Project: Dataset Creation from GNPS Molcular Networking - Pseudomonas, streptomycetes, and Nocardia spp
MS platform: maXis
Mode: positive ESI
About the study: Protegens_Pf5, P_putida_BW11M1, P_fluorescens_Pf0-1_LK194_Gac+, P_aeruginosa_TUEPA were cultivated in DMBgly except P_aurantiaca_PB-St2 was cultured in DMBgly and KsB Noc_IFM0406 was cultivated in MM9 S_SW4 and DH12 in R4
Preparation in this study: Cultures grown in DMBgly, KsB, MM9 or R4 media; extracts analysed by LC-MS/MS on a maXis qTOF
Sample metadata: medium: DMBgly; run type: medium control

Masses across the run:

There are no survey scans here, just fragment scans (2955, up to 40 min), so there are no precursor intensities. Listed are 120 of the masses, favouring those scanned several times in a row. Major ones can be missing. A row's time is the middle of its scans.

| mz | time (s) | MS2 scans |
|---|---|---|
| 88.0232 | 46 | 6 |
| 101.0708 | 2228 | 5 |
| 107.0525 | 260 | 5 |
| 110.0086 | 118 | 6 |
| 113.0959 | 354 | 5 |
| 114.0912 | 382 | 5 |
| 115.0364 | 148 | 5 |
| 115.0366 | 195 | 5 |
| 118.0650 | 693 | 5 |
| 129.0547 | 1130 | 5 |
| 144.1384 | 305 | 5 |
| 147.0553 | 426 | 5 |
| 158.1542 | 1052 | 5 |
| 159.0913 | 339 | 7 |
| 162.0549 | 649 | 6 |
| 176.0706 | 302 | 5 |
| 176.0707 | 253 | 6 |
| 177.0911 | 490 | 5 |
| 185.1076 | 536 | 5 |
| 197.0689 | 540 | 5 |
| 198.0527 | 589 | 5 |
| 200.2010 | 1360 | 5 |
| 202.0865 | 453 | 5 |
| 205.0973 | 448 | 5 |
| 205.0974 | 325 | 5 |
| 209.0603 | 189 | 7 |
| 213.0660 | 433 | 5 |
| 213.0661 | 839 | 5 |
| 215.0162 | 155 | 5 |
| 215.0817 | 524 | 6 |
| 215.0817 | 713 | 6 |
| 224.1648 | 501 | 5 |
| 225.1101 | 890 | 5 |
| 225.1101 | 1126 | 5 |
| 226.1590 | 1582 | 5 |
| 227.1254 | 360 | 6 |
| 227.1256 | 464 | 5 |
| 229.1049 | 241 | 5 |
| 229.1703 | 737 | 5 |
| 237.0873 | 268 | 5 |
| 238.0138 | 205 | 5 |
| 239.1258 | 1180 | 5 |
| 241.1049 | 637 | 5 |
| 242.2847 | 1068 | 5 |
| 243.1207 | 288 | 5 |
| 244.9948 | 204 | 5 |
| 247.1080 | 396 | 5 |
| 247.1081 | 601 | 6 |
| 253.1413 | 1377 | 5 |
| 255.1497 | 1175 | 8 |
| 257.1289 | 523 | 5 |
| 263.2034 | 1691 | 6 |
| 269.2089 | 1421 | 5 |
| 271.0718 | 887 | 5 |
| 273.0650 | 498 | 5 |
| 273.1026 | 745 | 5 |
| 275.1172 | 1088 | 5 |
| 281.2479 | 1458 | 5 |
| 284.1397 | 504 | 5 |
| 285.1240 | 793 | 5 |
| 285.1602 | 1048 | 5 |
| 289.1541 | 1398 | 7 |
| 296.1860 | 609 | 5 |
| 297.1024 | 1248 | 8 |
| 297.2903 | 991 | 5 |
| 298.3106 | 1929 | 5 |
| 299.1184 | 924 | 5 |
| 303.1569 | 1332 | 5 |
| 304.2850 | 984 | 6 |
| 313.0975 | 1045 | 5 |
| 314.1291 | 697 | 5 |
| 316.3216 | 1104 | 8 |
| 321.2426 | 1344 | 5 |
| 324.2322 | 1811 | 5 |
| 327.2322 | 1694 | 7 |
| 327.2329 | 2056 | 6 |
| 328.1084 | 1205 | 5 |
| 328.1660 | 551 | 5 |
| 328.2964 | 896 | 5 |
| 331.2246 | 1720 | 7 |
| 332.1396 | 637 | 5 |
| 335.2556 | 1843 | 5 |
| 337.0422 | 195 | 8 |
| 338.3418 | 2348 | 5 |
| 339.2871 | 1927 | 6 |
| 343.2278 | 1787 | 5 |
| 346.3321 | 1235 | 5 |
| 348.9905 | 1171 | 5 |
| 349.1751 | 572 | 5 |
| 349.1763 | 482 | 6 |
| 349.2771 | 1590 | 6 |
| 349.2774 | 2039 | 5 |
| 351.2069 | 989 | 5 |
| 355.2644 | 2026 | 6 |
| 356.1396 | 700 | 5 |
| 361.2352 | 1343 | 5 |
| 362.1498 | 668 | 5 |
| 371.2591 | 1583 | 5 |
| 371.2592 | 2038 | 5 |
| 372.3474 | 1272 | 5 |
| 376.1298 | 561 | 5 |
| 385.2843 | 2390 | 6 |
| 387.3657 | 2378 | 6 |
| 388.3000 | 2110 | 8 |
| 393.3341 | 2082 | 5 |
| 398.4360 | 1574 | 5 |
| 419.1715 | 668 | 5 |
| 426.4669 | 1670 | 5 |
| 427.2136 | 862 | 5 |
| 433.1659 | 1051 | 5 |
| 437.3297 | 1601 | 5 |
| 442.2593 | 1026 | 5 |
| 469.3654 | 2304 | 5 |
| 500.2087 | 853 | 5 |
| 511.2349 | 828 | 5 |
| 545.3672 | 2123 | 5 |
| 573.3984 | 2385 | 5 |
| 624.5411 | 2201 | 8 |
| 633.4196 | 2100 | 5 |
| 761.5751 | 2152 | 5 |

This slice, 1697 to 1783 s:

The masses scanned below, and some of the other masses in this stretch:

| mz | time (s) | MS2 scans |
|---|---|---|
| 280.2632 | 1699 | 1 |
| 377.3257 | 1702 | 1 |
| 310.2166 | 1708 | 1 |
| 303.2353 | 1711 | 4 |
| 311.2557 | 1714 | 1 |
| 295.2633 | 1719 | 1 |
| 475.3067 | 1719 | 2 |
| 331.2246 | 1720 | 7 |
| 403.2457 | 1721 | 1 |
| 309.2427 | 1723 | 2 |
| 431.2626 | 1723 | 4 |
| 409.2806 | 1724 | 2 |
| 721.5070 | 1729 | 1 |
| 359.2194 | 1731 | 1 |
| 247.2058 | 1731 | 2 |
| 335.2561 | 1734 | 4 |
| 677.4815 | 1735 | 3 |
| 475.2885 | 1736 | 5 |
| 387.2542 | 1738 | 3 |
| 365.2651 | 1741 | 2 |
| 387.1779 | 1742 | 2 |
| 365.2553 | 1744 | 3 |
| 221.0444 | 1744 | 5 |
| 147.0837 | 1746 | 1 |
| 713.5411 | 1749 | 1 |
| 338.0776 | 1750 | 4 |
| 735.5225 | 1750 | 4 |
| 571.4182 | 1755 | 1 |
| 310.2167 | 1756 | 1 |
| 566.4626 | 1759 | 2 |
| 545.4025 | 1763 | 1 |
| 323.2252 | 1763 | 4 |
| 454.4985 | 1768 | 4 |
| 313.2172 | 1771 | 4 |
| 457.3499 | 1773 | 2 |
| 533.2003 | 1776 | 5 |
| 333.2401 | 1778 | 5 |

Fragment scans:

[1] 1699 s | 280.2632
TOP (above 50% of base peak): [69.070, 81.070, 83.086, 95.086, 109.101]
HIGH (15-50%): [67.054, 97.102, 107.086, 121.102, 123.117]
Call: Tentatively the lipid FA 18:2 amide (C18H33NO, [M+H]+). (p = 0.66).
Peak assignments: 123.117 C9H15+ | 121.102 C9H13+ | 109.101 C8H13+ | 107.086 C8H11+ | 97.102 C7H13+ | 95.086 C7H11+ | 83.086 C6H11+ | 81.070 C6H9+ | 69.070 C5H9+ | 67.054 C5H7+

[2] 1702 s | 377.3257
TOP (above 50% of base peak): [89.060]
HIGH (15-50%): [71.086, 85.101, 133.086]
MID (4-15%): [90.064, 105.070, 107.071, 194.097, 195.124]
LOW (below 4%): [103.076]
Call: [M+H]+ of C21H44O5; a weak lead is 2-[2-[2-(2-tridecoxyethoxy)ethoxy]ethoxy]ethanol, CCCCCCCCCCCCCOCCOCCOCCOCCO or something close to it. (p = 0.52).
Peak assignments: 195.124 C8H19O5+ | 107.071 C4H11O3+ | 105.070 C8H9+ | 85.101 C6H13+ | 71.086 C5H11+
Structure candidates for C21H44O5 [M+H]+, most likely first: 0.34 2-[2-[2-(2-tridecoxyethoxy)ethoxy]ethoxy]ethanol, CCCCCCCCCCCCCOCCOCCOCCOCCO | 0.66 something else

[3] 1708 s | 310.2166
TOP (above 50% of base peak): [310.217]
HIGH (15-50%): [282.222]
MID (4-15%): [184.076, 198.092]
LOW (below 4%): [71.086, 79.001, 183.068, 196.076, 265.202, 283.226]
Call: Composition C21H28NO+; not identified further. (p = 0.99).
Peak assignments: 310.217 C21H28NO+ precursor | 282.222 C20H28N+ | 198.092 C13H12NO+ | 196.076 C13H10NO+ | 184.076 C12H10NO+ | 183.068 C12H9NO+• | 71.086 C5H11+

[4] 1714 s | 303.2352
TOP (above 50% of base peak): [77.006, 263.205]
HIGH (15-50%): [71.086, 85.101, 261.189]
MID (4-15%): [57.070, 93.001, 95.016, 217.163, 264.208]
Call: Neutral losses: C3H6 to 261.189. Tentative formulas, best first: C17H35O2S+, score 0.66. If right, neutral C17H34O2S, [M+H]+. If C17H35O2S+: fragments: 263.205 C14H31O2S+, 261.189 C14H29O2S+, 217.163 C12H25OS+, 95.016 C2H7O2S+, 93.001 C2H5O2S+, 85.101 C6H13+, 77.006 C2H5OS+, 71.086 C5H11+, 57.070 C4H9+. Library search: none.

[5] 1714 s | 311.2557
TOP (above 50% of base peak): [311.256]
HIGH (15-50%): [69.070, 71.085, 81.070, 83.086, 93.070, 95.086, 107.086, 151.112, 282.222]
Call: Small ions: 107.086 C8H11+, 95.086 C7H11+, 93.070 C7H9+, 83.086 C6H11+, 81.070 C6H9+, 71.085 C5H11+, 69.070 C5H9+. No formula scored well. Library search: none.

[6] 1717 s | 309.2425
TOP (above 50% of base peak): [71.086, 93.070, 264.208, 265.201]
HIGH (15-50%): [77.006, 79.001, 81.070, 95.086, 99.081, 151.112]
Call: Tentatively the lipid FA 18:3;O methyl ester (C19H32O3, [M+H]+). (p = 0.61).
Peak assignments: 264.208 C17H28O2+• | 151.112 C10H15O+ | 99.081 C6H11O+ | 95.086 C7H11+ | 93.070 C7H9+ | 81.070 C6H9+ | 71.086 C5H11+

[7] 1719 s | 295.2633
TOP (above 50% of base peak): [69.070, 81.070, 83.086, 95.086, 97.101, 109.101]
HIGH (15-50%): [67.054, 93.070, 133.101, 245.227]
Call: Tentatively the lipid FA 18:1;O methyl ester (C19H36O3, [M+H-H2O]+). (p = 0.65).
Peak assignments: 245.227 C18H29+ | 133.101 C10H13+ | 109.101 C8H13+ | 97.101 C7H13+ | 95.086 C7H11+ | 93.070 C7H9+ | 83.086 C6H11+ | 81.070 C6H9+ | 69.070 C5H9+ | 67.054 C5H7+

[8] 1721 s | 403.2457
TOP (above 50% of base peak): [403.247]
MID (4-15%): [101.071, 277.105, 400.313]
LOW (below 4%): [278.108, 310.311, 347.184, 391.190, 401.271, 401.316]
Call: Neutral losses: C4H8 to 347.184. Small ions: 101.071 C4H9N2O+. No formula scored well. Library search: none.

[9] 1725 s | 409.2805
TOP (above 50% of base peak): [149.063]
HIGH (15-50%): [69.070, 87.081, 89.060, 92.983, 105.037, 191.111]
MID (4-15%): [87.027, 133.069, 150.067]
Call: Small ions: 89.060 C4H9O2+, 87.081 C5H11O+, 69.070 C5H9+. Often a marker: 89.060 (polyethylene glycol unit); isomers are possible. Tentative formulas, best first: C21H45O3S2+, score 0.20. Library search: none.

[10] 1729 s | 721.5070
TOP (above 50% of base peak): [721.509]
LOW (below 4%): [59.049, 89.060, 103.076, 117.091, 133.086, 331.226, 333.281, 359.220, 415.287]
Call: Small ions: 133.086 C6H13O3+, 117.091 C6H13O2+, 103.076 C5H11O2+, 89.060 C4H9O2+, 59.049 C3H7O+. Often a marker: 133.086 (polyethylene glycol unit), 89.060 (polyethylene glycol unit); isomers are possible. No formula scored well. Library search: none.

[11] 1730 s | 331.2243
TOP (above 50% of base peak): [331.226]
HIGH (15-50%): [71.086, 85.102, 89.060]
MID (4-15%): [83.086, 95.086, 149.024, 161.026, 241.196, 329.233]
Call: This mass peaks at the same time as that of scan 6, and together they fit one molecule, C19H32O3, as [M+H]+ there and [M+Na]+ here. Tentatively the lipid FA 18:3;O methyl ester (C19H32O3, [M+Na]+). This ion alone may not settle the call. (p = 0.70).
Peak assignments: 331.226 C19H32NaO3+ precursor | 241.196 C18H25+ | 95.086 C7H11+ | 85.102 C6H13+ | 83.086 C6H11+ | 71.086 C5H11+

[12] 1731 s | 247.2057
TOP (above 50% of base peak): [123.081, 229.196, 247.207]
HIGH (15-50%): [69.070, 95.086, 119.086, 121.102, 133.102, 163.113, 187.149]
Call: Composition C17H27O+; not identified further. (p = 1.00). Class: Prenol lipids.
Peak assignments: 247.207 C17H27O+ precursor | 229.196 C17H25+ | 187.149 C14H19+ | 163.113 C11H15O+ | 133.102 C10H13+ | 123.081 C8H11O+ | 121.102 C9H13+ | 119.086 C9H11+ | 95.086 C7H11+ | 69.070 C5H9+
Structure candidates for C17H26O [M+H]+, most likely first: 0.09 Acetylcedrene, CC(=O)C1=C(C)C2CC3(C1)C(C)CCC3C2(C)C | 0.04 C=C1CCC23CC1C(C)(C)C2C(C(C)=O)CC3C | 0.87 something else

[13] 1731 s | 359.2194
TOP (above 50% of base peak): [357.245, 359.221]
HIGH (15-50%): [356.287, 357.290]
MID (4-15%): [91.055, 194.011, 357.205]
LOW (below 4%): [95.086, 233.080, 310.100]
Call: Best ion formula, uncertain: C20H32NaO4+. Much of the strong signal is not assigned to this ion.

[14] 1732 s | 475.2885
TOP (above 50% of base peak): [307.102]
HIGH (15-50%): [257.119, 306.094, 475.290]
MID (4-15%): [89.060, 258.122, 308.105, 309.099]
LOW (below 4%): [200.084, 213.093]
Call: Best ion formula, uncertain: C23H48NaO4S2+. (p = 0.51).
Peak assignments: 475.290 C23H48NaO4S2+ precursor | 307.102 C11H24NaO4S2+

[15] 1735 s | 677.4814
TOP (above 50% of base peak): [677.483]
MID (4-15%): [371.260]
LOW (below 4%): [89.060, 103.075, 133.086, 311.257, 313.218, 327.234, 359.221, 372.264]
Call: Small ions: 133.086 C6H13O3+, 89.060 C4H9O2+. Often a marker: 133.086 (polyethylene glycol unit), 89.060 (polyethylene glycol unit); isomers are possible. No formula scored well. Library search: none.

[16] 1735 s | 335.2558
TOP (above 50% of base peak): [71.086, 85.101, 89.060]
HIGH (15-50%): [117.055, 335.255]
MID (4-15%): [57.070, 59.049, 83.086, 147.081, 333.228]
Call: Best ion formula, uncertain: C19H36NaO3+. This ion alone may not settle the call. (p = 0.62).
Peak assignments: 335.255 C19H36NaO3+ precursor | 117.055 C5H9O3+ | 85.101 C6H13+ | 83.086 C6H11+ | 71.086 C5H11+ | 59.049 C3H7O+ | 57.070 C4H9+

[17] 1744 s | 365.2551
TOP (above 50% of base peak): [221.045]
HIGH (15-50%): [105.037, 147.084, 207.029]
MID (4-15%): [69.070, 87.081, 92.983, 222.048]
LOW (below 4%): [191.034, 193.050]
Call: Small ions: 87.081 C5H11O+, 69.070 C5H9+. No formula scored well. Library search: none.

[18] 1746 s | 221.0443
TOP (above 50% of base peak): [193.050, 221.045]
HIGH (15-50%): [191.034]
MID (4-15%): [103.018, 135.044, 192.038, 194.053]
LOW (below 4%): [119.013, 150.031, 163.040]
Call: Composition C11H9O5+; not identified further. (p = 1.00).
Peak assignments: 221.045 C11H9O5+ precursor | 193.050 C10H9O4+ | 191.034 C10H7O4+ | 163.040 C9H7O3+ | 135.044 C8H7O2+

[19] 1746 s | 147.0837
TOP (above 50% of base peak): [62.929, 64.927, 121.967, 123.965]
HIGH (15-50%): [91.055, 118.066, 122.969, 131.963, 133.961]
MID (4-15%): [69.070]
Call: Best ion formula, uncertain: C7H15OS+. Much of the strong signal is not assigned to this ion.

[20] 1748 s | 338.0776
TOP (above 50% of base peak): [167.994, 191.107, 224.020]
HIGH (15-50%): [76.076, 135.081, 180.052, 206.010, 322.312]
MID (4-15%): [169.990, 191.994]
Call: Small ions: 135.081 C9H11O+, 76.076 C3H10NO+. No formula scored well. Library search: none.

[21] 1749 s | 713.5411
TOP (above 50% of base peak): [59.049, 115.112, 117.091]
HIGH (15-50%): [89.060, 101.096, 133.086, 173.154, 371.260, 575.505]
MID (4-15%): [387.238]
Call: Ion C37H77O12+, likely [M+H]+ of C37H76O12; structure open. (p = 0.82). Class: Organooxygen compounds.
Peak assignments: 387.238 C20H35O7+ | 371.260 C24H35O3+ | 173.154 C10H21O2+ | 133.086 C6H13O3+ | 117.091 C6H13O2+ | 115.112 C7H15O+ | 101.096 C6H13O+ | 89.060 C4H9O2+ | 59.049 C3H7O+

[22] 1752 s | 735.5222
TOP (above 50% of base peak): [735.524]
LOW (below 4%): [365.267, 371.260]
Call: Elutes with scan 21, and the two masses fit one molecule, C37H76O12, as [M+H]+ there and [M+Na]+ here. The ion is then C37H76NaO12+.
Peak assignments: 735.524 C37H76NaO12+ precursor | 371.260 C24H35O3+

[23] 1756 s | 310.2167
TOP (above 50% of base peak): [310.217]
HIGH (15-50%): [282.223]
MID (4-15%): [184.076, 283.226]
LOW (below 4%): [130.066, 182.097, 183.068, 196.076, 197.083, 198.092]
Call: Composition C21H28NO+; not identified further. (p = 0.99).
Peak assignments: 310.217 C21H28NO+ precursor | 282.223 C20H28N+ | 198.092 C13H12NO+ | 196.076 C13H10NO+ | 184.076 C12H10NO+ | 183.068 C12H9NO+• | 182.097 C13H12N+ | 130.066 C9H8N+

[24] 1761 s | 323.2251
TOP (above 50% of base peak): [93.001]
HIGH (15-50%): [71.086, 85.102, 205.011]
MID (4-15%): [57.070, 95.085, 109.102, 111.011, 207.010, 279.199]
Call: Ion C16H35O4S+, likely [M+H]+ of C16H34O4S; structure open. (p = 0.82).
Peak assignments: 279.199 C14H31O3S+ | 111.011 C2H7O3S+ | 109.102 C8H13+ | 95.085 C7H11+ | 93.001 C2H5O2S+ | 85.102 C6H13+ | 71.086 C5H11+ | 57.070 C4H9+
Structure candidates for C16H34O4S [M+H]+, most likely first: 0.36 2-(2-dodecylsulfonylethoxy)ethanol, CCCCCCCCCCCCS(=O)(=O)CCOCCO | 0.64 something else

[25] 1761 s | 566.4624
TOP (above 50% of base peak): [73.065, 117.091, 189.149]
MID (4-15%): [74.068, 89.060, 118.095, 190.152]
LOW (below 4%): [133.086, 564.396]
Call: Tentative formulas, best first: C30H64NO8+, score 0.87. If C30H64NO8+: assigned ions: 189.149 C10H21O3+, 117.091 C6H13O2+, 73.065 C4H9O+. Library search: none.

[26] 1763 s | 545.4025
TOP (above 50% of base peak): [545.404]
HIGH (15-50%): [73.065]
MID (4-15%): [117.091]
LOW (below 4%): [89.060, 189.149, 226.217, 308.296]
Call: Small ions: 117.091 C6H13O2+, 73.065 C4H9O+. No formula scored well. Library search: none.

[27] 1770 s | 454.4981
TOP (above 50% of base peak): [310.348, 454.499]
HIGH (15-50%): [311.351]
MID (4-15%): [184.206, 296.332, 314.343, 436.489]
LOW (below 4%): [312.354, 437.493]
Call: Ion C30H64NO+, likely [M+H]+ of C30H63NO; structure open. (p = 0.74).
Peak assignments: 454.499 C30H64NO+ precursor | 436.489 C30H62N+ | 314.343 C20H44NO+ | 310.348 C21H44N+ | 296.332 C20H42N+ | 184.206 C12H26N+
Structure candidates for C30H63NO [M+H]+, most likely first: 0.10 N,N-didecyldecan-1-amine oxide, CCCCCCCCCC[N+]([O-])(CCCCCCCCCC)CCCCCCCCCC | 0.90 something else

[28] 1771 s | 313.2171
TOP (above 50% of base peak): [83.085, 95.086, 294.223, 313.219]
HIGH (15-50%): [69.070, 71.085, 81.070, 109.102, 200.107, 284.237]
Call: Small ions: 109.102 C8H13+, 95.086 C7H11+, 83.085 C6H11+, 81.070 C6H9+, 71.085 C5H11+, 69.070 C5H9+. No formula scored well. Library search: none.

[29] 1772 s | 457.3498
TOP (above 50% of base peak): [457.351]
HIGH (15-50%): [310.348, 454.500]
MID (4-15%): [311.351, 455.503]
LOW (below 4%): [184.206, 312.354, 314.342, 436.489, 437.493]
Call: Composition C24H50NaO6+; not identified further. This ion alone may not settle the call.

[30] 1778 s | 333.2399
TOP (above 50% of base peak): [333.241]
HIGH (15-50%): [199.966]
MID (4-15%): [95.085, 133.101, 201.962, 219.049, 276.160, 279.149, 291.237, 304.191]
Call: Small ions: 133.101 C10H13+, 95.085 C7H11+. No formula scored well. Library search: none.

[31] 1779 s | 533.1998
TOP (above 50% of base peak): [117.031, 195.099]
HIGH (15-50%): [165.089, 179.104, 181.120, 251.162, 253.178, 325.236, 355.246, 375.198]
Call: Ion C26H38NaO6S2+, likely [M+Na]+ of C26H38O6S2; structure open. A better scan would help confirm this. (p = 0.70).
Peak assignments: 253.178 C13H26NaO3+ | 251.162 C13H24NaO3+ | 195.099 C9H16NaO3+ | 181.120 C9H18NaO2+ | 179.104 C9H16NaO2+ | 165.089 C8H14NaO2+ | 117.031 C6H6NaO+

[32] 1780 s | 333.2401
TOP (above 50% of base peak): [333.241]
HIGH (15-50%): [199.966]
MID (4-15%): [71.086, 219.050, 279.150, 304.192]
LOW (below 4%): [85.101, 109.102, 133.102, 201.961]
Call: Small ions: 109.102 C8H13+, 85.101 C6H13+, 71.086 C5H11+. No formula scored well. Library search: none.

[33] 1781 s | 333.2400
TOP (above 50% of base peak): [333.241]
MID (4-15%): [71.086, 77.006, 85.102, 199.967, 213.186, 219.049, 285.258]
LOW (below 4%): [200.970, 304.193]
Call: Small ions: 71.086 C5H11+. No formula scored well. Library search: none.

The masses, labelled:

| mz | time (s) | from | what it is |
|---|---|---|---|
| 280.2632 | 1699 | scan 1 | tentatively FA 18:2 amide, C18H33NO [M+H]+ |
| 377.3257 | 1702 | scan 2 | tentatively 2-[2-[2-(2-tridecoxyethoxy)ethoxy]ethoxy]ethanol or an isomer, C21H44O5 [M+H]+, usually a lab contaminant |
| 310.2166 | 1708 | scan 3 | C21H28NO+ |
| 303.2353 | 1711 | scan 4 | unknown |
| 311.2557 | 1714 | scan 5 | unknown |
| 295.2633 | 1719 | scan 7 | tentatively FA 18:1;O methyl ester, C19H36O3 [M+H-H2O]+ |
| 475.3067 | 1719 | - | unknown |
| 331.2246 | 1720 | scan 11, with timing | probably [M+Na]+ of the molecule that gives 309.2427 (tentatively FA 18:3;O methyl ester) |
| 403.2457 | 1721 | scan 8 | unknown |
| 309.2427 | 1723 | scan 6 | tentatively FA 18:3;O methyl ester, C19H32O3 [M+H]+ |
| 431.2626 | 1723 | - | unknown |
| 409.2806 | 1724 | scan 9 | unknown |
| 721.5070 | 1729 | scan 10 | unknown |
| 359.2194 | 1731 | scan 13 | tentatively C20H32NaO4+ (the spectrum may be mixed) |
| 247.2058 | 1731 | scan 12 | C17H27O+ |
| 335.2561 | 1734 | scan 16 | tentatively C19H36NaO3+ |
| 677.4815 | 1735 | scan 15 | unknown |
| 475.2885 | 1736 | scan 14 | tentatively C23H48NaO4S2+ |
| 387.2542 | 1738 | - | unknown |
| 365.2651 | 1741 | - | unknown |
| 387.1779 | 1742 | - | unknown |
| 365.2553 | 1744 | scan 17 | unknown |
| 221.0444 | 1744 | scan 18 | C11H9O5+ |
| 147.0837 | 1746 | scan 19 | tentatively C7H15OS+ (the spectrum may be mixed) |
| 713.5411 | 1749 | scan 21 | probably C37H76O12 [M+H]+ |
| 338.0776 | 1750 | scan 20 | unknown |
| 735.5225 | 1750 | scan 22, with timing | probably [M+Na]+ of the molecule that gives 713.5411 (C37H76O12) |
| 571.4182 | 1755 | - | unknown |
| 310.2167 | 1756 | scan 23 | C21H28NO+ |
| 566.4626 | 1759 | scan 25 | unknown |
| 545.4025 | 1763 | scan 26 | unknown |
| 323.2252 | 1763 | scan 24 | probably C16H34O4S [M+H]+ |
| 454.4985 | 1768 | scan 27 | probably C30H63NO [M+H]+ |
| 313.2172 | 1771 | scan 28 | unknown |
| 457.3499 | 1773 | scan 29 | probably C24H50NaO6+ |
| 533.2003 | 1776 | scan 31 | probably C26H38O6S2 [M+Na]+ |
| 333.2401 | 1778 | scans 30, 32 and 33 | unknown |

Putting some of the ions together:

- At 1723 s, 2 masses probably come from one molecule, tentatively FA 18:3;O methyl ester (C19H32O3): 309.2427 [M+H]+ and 331.2246 [M+Na]+.
- At 1749 s, 2 masses probably come from one molecule, C37H76O12: 713.5411 [M+H]+ and 735.5225 [M+Na]+.